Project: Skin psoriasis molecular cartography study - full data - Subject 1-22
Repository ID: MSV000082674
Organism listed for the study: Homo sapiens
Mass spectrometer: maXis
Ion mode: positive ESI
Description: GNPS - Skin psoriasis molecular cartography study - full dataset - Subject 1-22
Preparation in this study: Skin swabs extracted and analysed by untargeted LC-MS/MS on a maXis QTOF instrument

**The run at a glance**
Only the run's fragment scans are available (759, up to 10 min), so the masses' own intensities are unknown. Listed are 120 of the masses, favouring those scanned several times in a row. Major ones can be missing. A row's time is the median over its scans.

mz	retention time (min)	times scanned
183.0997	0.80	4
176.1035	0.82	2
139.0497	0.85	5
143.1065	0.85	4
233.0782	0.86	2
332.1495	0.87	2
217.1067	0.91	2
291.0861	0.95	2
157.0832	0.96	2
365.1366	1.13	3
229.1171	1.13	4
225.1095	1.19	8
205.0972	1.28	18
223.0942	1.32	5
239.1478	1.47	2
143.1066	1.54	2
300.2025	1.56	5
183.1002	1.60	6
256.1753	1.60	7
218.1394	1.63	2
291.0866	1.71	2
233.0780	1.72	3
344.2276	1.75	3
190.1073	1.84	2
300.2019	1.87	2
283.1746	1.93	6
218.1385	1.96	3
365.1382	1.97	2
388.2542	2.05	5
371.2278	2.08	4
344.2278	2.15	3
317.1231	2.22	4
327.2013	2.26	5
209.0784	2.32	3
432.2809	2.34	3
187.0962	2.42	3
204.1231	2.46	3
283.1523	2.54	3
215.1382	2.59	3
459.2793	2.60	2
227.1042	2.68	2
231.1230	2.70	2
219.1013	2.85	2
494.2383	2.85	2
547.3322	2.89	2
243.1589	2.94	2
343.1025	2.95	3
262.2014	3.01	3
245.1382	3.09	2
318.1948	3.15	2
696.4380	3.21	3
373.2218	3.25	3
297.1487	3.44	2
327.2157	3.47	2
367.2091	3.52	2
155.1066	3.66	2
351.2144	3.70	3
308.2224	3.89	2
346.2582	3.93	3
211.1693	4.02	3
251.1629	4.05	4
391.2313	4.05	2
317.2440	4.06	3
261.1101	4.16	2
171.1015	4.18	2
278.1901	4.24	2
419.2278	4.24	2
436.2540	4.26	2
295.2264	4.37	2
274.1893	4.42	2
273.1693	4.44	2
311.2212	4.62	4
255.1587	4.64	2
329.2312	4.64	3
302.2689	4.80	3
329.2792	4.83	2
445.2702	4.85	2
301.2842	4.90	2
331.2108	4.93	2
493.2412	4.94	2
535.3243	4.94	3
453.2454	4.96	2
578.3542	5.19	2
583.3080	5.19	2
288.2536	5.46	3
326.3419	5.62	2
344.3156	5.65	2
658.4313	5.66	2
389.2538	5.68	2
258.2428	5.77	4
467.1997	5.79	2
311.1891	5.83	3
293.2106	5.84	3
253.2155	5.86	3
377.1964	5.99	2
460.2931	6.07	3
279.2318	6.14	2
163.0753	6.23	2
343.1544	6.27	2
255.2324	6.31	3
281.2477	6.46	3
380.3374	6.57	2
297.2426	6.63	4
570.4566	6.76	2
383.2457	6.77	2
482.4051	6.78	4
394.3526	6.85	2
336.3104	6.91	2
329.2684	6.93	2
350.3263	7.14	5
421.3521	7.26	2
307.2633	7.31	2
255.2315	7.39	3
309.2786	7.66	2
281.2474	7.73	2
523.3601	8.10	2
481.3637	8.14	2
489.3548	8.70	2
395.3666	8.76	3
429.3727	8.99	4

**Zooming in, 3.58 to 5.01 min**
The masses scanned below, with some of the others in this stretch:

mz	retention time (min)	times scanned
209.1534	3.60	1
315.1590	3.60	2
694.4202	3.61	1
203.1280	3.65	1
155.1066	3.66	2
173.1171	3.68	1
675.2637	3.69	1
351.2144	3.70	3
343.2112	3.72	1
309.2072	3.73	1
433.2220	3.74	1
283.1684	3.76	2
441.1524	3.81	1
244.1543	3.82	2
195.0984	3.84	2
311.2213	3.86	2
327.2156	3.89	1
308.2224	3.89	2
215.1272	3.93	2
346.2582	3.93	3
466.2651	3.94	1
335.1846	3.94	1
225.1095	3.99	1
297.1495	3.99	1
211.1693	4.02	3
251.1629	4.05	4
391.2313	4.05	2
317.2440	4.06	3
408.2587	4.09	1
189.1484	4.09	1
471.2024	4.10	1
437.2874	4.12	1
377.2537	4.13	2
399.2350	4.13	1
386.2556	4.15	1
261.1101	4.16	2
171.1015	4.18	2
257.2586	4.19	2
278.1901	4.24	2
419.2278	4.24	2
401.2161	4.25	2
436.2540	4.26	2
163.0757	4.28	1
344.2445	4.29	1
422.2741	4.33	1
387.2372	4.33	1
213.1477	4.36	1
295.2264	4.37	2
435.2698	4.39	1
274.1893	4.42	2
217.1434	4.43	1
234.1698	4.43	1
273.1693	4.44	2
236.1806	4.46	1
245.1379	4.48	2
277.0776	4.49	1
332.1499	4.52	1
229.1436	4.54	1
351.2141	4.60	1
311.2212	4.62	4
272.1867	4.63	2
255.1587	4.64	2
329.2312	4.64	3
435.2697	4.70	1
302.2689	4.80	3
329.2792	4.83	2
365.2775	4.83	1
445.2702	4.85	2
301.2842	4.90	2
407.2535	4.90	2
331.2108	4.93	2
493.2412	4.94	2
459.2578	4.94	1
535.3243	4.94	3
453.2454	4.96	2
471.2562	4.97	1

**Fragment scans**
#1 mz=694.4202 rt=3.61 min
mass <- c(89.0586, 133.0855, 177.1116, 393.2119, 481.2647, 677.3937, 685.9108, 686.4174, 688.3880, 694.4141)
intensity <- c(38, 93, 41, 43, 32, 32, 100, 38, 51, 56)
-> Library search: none. No confident formula. Mass differences fit NH3 to 677.3937. Low-mass fragments fit 89.0586 C4H9O2+. Possible markers: 89.0586 (polyethylene glycol unit).

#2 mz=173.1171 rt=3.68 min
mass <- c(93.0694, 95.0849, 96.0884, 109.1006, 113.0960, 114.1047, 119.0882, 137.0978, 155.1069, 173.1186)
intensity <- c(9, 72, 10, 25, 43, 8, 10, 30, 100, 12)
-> Ion C9H17O3+, likely [M+H]+ of C9H16O3; structure open. Estimated probability 0.93.
Ranked candidates for C9H16O3 [M+H]+: 4-oxononanoic acid, CCCCCC(=O)CCC(=O)O 0.20 | 6-(2-hydroxybutyl)oxan-2-one, CCC(O)CC1CCCC(=O)O1 0.06 | not listed 0.74
Assigned peaks: 173.1186 C9H17O3+ precursor | 155.1069 C9H15O2+ | 113.0960 C7H13O+ | 109.1006 C8H13+ | 95.0849 C7H11+ | 93.0694 C7H9+

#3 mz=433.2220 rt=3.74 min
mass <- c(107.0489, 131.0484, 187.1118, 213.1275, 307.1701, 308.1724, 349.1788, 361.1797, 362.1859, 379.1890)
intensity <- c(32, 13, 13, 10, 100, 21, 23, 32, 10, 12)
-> Ion C24H33O7+, likely [M+H]+ of C24H32O7; structure open. Estimated probability 0.98.
Assigned peaks: 379.1890 C24H27O4+ | 361.1797 C24H25O3+ | 349.1788 C23H25O3+ | 307.1701 C21H23O2+ | 213.1275 C15H17O+ | 187.1118 C13H15O+ | 131.0484 C9H7O+ | 107.0489 C7H7O+

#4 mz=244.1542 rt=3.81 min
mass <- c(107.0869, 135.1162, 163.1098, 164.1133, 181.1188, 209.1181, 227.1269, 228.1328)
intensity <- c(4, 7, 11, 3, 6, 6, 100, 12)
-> Ion formula C12H22NO4+; adduct and structure open. This scan alone may not settle the call. Estimated probability 0.93.
Assigned peaks: 227.1269 C12H19O4+ | 209.1181 C12H17O3+ | 135.1162 C10H15+

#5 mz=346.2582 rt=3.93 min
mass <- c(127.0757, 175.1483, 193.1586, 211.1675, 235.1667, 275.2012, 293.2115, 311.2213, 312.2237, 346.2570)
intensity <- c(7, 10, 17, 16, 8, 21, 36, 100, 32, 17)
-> Ion C18H36NO5+, likely [M+NH4]+ of C18H32O5; structure open. Estimated probability 0.96.
Assigned peaks: 346.2570 C18H36NO5+ precursor | 311.2213 C18H31O4+ | 293.2115 C18H29O3+ | 275.2012 C18H27O2+ | 211.1675 C13H23O2+ | 175.1483 C13H19+ | 127.0757 C7H11O2+

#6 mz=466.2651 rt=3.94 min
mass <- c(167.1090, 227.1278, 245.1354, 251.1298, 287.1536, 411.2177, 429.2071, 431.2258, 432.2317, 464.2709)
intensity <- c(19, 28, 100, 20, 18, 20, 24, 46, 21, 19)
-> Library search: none. No confident formula. Mass differences fit H2O + NH3 to 431.2258.

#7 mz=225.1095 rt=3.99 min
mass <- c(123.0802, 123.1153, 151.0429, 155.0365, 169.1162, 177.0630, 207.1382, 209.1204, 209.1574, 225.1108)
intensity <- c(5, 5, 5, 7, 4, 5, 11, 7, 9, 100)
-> Ion formula C10H18NaO4+; adduct and structure open. This ion alone may not settle the call.

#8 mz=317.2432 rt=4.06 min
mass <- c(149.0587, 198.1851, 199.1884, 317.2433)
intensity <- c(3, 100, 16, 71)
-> [M+H]+ of C16H32N2O4, probably 2-[2-(decanoylamino)ethyl-(2-hydroxyethyl)amino]acetic acid, CCCCCCCCCC(=O)NCCN(CCO)CC(=O)O. Estimated probability 0.77. Class: Carboxylic acids and derivatives.
Ranked candidates for C16H32N2O4 [M+H]+: 2-[2-(decanoylamino)ethyl-(2-hydroxyethyl)amino]acetic acid, CCCCCCCCCC(=O)NCCN(CCO)CC(=O)O 0.77 | not listed 0.23
Assigned peaks: 317.2433 C16H33N2O4+ precursor | 198.1851 C12H24NO+ from *CCNC(=O)CCCCCCCCC

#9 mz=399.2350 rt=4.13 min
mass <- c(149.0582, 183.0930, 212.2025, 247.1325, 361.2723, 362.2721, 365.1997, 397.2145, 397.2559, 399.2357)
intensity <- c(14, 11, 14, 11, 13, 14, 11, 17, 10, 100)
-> Ion formula C19H36NaO7+; adduct and structure open. This ion alone may not settle the call.

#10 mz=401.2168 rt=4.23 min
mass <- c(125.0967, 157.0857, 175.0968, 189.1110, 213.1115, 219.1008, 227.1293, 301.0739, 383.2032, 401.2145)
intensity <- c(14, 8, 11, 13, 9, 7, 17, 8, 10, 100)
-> Best ion formula, uncertain: C20H33O8+. This scan alone may not settle the call.

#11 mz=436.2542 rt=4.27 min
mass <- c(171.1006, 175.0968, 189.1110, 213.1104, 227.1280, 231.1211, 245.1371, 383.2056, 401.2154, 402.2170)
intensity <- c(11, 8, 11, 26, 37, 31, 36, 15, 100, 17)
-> Best ion formula, uncertain: C20H38NO9+.
Assigned peaks: 401.2154 C20H33O8+ | 383.2056 C20H31O7+ | 245.1371 C12H21O5+ | 231.1211 C11H19O5+ | 227.1280 C12H19O4+ | 213.1104 C11H17O4+ | 189.1110 C9H17O4+ | 175.0968 C8H15O4+ | 171.1006 C9H15O3+

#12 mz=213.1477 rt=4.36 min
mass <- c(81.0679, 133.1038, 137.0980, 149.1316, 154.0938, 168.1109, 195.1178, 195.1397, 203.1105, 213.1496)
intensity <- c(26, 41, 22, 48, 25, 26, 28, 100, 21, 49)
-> Best ion formula, uncertain: C12H21O3+.

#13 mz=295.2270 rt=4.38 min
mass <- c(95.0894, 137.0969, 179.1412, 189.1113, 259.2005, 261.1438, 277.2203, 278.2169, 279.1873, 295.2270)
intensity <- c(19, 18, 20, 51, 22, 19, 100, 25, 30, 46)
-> Best ion formula, uncertain: C18H31O3+. Some main peaks are unassigned, so the spectrum may be mixed.

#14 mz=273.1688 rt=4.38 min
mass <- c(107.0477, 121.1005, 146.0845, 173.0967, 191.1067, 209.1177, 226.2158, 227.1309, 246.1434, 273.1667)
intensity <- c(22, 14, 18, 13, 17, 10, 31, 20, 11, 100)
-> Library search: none. No confident formula. Low-mass fragments fit 121.1005 C9H13+.

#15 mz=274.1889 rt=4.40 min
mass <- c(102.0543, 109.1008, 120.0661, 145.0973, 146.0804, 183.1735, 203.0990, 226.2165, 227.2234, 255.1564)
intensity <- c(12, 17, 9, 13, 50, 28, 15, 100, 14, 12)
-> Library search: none. No confident formula. Low-mass fragments fit 109.1008 C8H13+.

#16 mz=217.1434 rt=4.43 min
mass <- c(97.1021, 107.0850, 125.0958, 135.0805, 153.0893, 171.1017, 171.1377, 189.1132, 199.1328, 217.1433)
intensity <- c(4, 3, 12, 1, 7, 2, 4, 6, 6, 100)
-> Tentatively azelaic acid monoethyl ester, CCOC(=O)CCCCCCCC(=O)O (C11H20O4, [M+H]+). Estimated probability 0.52.
Ranked candidates for C11H20O4 [M+H]+: azelaic acid monoethyl ester, CCOC(=O)CCCCCCCC(=O)O 0.52 | Undecanedioic acid, O=C(O)CCCCCCCCCC(=O)O 0.03 | not listed 0.45
Assigned peaks: 217.1433 C11H21O4+ precursor | 199.1328 C11H19O3+ | 171.1377 C10H19O2+ | 171.1017 C9H15O3+ | 135.0805 C9H11O+ | 125.0958 C8H13O+ | 107.0850 C8H11+ | 97.1021 C7H13+

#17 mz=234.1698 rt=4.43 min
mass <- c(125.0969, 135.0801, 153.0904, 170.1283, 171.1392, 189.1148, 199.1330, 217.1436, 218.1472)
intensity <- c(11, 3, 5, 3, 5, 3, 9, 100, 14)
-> Comes out with scan 16, and together they fit one molecule, C11H20O4, as [M+H]+ there and [M+NH4]+ here. So this ion is probably C11H24NO4+.
Assigned peaks: 217.1436 C11H21O4+ | 199.1330 C11H19O3+ | 153.0904 C9H13O2+ | 125.0969 C8H13O+

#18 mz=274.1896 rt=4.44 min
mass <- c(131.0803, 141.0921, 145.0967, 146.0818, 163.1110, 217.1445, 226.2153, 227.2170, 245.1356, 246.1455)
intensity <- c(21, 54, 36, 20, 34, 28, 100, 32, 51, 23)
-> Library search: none. No confident formula.

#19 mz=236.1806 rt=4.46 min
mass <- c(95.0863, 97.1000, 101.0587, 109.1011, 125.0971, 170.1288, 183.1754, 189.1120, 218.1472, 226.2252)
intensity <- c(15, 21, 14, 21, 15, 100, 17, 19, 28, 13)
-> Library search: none. No confident formula.

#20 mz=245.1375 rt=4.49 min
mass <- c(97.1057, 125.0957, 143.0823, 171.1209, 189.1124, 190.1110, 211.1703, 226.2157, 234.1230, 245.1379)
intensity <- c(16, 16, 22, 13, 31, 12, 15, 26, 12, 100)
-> Best ion formula, uncertain: C12H21O5+. This scan alone may not settle the call.

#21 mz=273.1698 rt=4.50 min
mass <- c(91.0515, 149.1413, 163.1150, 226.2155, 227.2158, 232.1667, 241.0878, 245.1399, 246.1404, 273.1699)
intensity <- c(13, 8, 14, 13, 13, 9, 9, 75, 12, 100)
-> Best ion formula, uncertain: C14H25O5+. This scan alone may not settle the call.

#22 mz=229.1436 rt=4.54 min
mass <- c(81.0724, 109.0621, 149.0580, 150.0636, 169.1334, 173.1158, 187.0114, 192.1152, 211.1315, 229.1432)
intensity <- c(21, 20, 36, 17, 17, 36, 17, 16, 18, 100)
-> Best ion formula, uncertain: C12H21O4+. Some main peaks are unassigned, so the spectrum may be mixed.

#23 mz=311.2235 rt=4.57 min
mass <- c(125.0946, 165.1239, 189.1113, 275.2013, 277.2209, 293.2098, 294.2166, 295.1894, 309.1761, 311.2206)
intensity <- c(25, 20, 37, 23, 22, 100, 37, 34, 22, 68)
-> Ion formula C18H31O4+; adduct and structure open. This scan alone may not settle the call.

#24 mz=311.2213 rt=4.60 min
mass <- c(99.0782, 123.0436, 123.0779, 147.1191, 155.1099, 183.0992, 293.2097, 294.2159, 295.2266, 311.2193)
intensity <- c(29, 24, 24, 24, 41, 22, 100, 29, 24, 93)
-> Ion C18H31O4+, likely [M+H]+ of C18H30O4; structure open. Some main peaks are unassigned, so the spectrum may be mixed.

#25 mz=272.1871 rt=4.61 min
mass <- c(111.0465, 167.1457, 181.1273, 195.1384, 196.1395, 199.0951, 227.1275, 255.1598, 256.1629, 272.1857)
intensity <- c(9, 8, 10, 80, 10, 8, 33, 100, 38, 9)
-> Best ion formula, uncertain: C14H26NO4+. This scan alone may not settle the call. Estimated probability 0.76.
Assigned peaks: 272.1857 C14H26NO4+ precursor | 255.1598 C14H23O4+ | 227.1275 C12H19O4+ | 199.0951 C10H15O4+ | 195.1384 C12H19O2+

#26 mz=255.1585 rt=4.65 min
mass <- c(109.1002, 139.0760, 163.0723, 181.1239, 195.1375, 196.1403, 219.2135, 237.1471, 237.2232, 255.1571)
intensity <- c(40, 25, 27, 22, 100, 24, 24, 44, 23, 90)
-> Best ion formula, uncertain: C14H23O4+.

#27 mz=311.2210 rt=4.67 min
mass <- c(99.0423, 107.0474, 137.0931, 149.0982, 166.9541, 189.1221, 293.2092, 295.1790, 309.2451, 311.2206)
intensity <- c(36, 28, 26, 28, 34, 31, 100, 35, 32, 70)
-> Best ion formula, uncertain: C18H31O4+. Some main peaks are unassigned, so the spectrum may be mixed.

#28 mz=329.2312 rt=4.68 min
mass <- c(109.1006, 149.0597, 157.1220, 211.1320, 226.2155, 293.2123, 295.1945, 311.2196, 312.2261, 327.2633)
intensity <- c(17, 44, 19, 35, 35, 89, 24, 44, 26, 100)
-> Best ion formula, uncertain: C18H33O5+. Estimated probability 0.88.
Assigned peaks: 311.2196 C18H31O4+ | 293.2123 C18H29O3+ | 211.1320 C12H19O3+ | 157.1220 C9H17O2+ | 149.0597 C9H9O2+ | 109.1006 C8H13+

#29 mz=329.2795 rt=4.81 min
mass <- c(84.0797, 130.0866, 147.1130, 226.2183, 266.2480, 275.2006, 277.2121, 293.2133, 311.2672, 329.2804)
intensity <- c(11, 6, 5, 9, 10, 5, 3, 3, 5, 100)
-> Ion formula C18H37N2O3+; adduct and structure open.

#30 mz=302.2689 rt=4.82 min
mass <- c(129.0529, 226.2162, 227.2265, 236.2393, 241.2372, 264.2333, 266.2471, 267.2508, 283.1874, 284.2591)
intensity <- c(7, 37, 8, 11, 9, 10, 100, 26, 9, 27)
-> Ion C17H36NO3+, likely [M+H]+ of C17H35NO3; structure open. Estimated probability 0.80.
Ranked candidates for C17H35NO3 [M+H]+: 2-dodecyl-5-(hydroxymethyl)pyrrolidine-3,4-diol, CCCCCCCCCCCCC1NC(CO)C(O)C1O 0.06 | 14-(2-hydroxypropylamino)tetradecanoic acid, CC(O)CNCCCCCCCCCCCCCC(=O)O 0.05 | 2-(hydroxymethyl)-6-undecylpiperidine-3,4-diol, CCCCCCCCCCCC1CC(O)C(O)C(CO)N1 0.03 | not listed 0.86
Assigned peaks: 284.2591 C17H34NO2+ | 266.2471 C17H32NO+ | 226.2162 C14H28NO+

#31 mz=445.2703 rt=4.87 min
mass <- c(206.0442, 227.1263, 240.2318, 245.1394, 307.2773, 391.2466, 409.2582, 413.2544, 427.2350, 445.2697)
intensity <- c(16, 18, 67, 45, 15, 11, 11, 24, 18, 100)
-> [M+Na]+ of C20H42N2O5S; probably CCCCCCCCCCCC(=O)NCCC[N+](C)(C)CC(O)CS(=O)(=O)[O-] or a near isomer. Estimated probability 0.73. Class: Fatty Acyls. This scan alone may not settle the call.
Assigned peaks: 445.2697 C20H42N2NaO5S+ precursor | 245.1394 C12H21O5+ | 240.2318 C15H30NO+

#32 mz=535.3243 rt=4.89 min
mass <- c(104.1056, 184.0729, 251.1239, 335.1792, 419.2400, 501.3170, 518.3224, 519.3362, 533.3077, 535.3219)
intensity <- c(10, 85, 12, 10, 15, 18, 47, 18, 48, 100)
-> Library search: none. No confident formula. Low-mass fragments fit 104.1056 C5H14NO+.

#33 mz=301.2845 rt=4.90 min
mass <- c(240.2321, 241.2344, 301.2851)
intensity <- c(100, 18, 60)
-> [M+H]+ of C17H36N2O2; probably lauramidopropyl dimethylamine oxide, CCCCCCCCCCCC(=O)NCCC[N+](C)(C)[O-] or a near isomer. Estimated probability 0.76. Class: Fatty Acyls.
Assigned peaks: 301.2851 C17H37N2O2+ precursor | 240.2321 C15H30NO+

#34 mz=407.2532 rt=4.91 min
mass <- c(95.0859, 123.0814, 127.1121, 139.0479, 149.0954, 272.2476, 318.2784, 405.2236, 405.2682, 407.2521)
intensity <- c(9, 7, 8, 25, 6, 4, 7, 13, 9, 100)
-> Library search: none. No confident formula. Low-mass fragments fit 127.1121 C8H15O+, 123.0814 C8H11O+, 95.0859 C7H11+.

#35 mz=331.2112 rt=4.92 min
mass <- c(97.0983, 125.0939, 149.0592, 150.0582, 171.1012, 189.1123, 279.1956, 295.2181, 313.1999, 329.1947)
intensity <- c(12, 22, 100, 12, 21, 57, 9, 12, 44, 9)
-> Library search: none. No confident formula. Mass differences fit H2O to 313.1999.

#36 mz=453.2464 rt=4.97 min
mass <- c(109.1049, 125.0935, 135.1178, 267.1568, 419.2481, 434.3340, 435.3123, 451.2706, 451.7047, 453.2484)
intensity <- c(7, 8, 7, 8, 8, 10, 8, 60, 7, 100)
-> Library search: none. No confident formula. Low-mass fragments fit 135.1178 C10H15+.

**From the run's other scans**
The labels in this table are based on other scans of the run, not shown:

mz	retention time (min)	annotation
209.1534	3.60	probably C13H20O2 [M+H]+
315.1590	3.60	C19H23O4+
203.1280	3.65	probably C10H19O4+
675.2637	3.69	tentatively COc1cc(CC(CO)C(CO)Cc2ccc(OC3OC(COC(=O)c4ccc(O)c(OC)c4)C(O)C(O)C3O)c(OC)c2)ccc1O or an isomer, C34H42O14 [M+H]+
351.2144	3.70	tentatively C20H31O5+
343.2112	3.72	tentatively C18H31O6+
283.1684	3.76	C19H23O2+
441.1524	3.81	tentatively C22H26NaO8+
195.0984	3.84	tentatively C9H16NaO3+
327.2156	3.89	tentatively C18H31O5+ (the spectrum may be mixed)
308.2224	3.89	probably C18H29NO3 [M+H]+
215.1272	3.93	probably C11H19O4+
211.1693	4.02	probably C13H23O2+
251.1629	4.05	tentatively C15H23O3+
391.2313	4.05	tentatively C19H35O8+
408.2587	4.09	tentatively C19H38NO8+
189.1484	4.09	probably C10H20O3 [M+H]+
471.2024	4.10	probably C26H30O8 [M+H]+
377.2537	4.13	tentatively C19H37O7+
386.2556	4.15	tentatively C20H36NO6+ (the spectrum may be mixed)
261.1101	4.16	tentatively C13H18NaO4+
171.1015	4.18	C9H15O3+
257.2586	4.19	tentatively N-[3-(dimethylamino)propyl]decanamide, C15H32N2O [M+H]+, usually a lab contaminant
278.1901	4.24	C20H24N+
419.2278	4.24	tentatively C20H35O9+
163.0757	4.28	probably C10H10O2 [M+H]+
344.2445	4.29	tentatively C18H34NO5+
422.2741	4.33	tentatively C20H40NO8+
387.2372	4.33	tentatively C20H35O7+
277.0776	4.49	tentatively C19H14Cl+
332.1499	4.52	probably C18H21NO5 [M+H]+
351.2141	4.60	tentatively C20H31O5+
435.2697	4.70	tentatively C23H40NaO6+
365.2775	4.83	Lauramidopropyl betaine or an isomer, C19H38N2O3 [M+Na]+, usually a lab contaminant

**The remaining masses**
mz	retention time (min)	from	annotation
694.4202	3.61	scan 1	no label
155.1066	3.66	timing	probably [M+H-H2O]+ of the molecule that gives 173.1171 (C9H16O3)
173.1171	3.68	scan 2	probably C9H16O3 [M+H]+
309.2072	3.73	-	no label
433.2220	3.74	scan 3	probably C24H32O7 [M+H]+
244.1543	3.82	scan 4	probably C12H22NO4+
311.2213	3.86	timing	probably [M+H-H2O]+ of the molecule that gives 346.2582 (C18H32O5)
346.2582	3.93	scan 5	probably C18H32O5 [M+NH4]+
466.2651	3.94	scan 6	no label
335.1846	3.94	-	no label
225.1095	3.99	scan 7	probably C10H18NaO4+
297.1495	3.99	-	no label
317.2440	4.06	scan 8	likely 2-[2-(decanoylamino)ethyl-(2-hydroxyethyl)amino]acetic acid, C16H32N2O4 [M+H]+, usually a lab contaminant
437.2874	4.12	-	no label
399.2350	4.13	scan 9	probably C19H36NaO7+
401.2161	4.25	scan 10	tentatively C20H33O8+
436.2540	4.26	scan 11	tentatively C20H38NO9+
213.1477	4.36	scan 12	tentatively C12H21O3+
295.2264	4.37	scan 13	tentatively C18H31O3+ (the spectrum may be mixed)
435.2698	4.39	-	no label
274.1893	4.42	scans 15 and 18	no label
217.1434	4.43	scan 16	tentatively azelaic acid monoethyl ester, C11H20O4 [M+H]+
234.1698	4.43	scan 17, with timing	probably [M+NH4]+ of the molecule that gives 217.1434 (tentatively azelaic acid monoethyl ester)
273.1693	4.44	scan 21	tentatively C14H25O5+
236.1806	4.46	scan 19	no label
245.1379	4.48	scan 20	tentatively C12H21O5+
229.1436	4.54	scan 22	tentatively C12H21O4+ (the spectrum may be mixed)
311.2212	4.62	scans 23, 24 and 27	probably C18H30O4 [M+H]+ (the spectrum may be mixed)
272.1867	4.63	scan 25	tentatively C14H26NO4+
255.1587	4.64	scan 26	tentatively C14H23O4+
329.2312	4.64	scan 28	tentatively C18H33O5+
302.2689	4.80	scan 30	probably C17H35NO3 [M+H]+
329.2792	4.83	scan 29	probably C18H37N2O3+
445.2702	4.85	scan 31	likely CCCCCCCCCCCC(=O)NCCC[N+](C)(C)CC(O)CS(=O)(=O)[O-] or an isomer, C20H42N2O5S [M+Na]+, usually a lab contaminant
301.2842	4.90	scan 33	likely lauramidopropyl dimethylamine oxide or an isomer, C17H36N2O2 [M+H]+, usually a lab contaminant
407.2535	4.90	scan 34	no label
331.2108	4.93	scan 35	no label
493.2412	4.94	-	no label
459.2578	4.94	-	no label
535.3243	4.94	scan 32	no label
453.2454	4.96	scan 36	no label
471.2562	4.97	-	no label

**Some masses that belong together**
- At 3.68 min, 2 masses probably come from one molecule, C9H16O3: 173.1171 [M+H]+ and 155.1066 [M+H-H2O]+.
- At 3.93 min, 2 masses probably come from one molecule, C18H32O5: 346.2582 [M+NH4]+ and 311.2213 [M+H-H2O]+.
- At 4.43 min, 2 masses probably come from one molecule, tentatively azelaic acid monoethyl ester (C11H20O4): 217.1434 [M+H]+ and 234.1698 [M+NH4]+.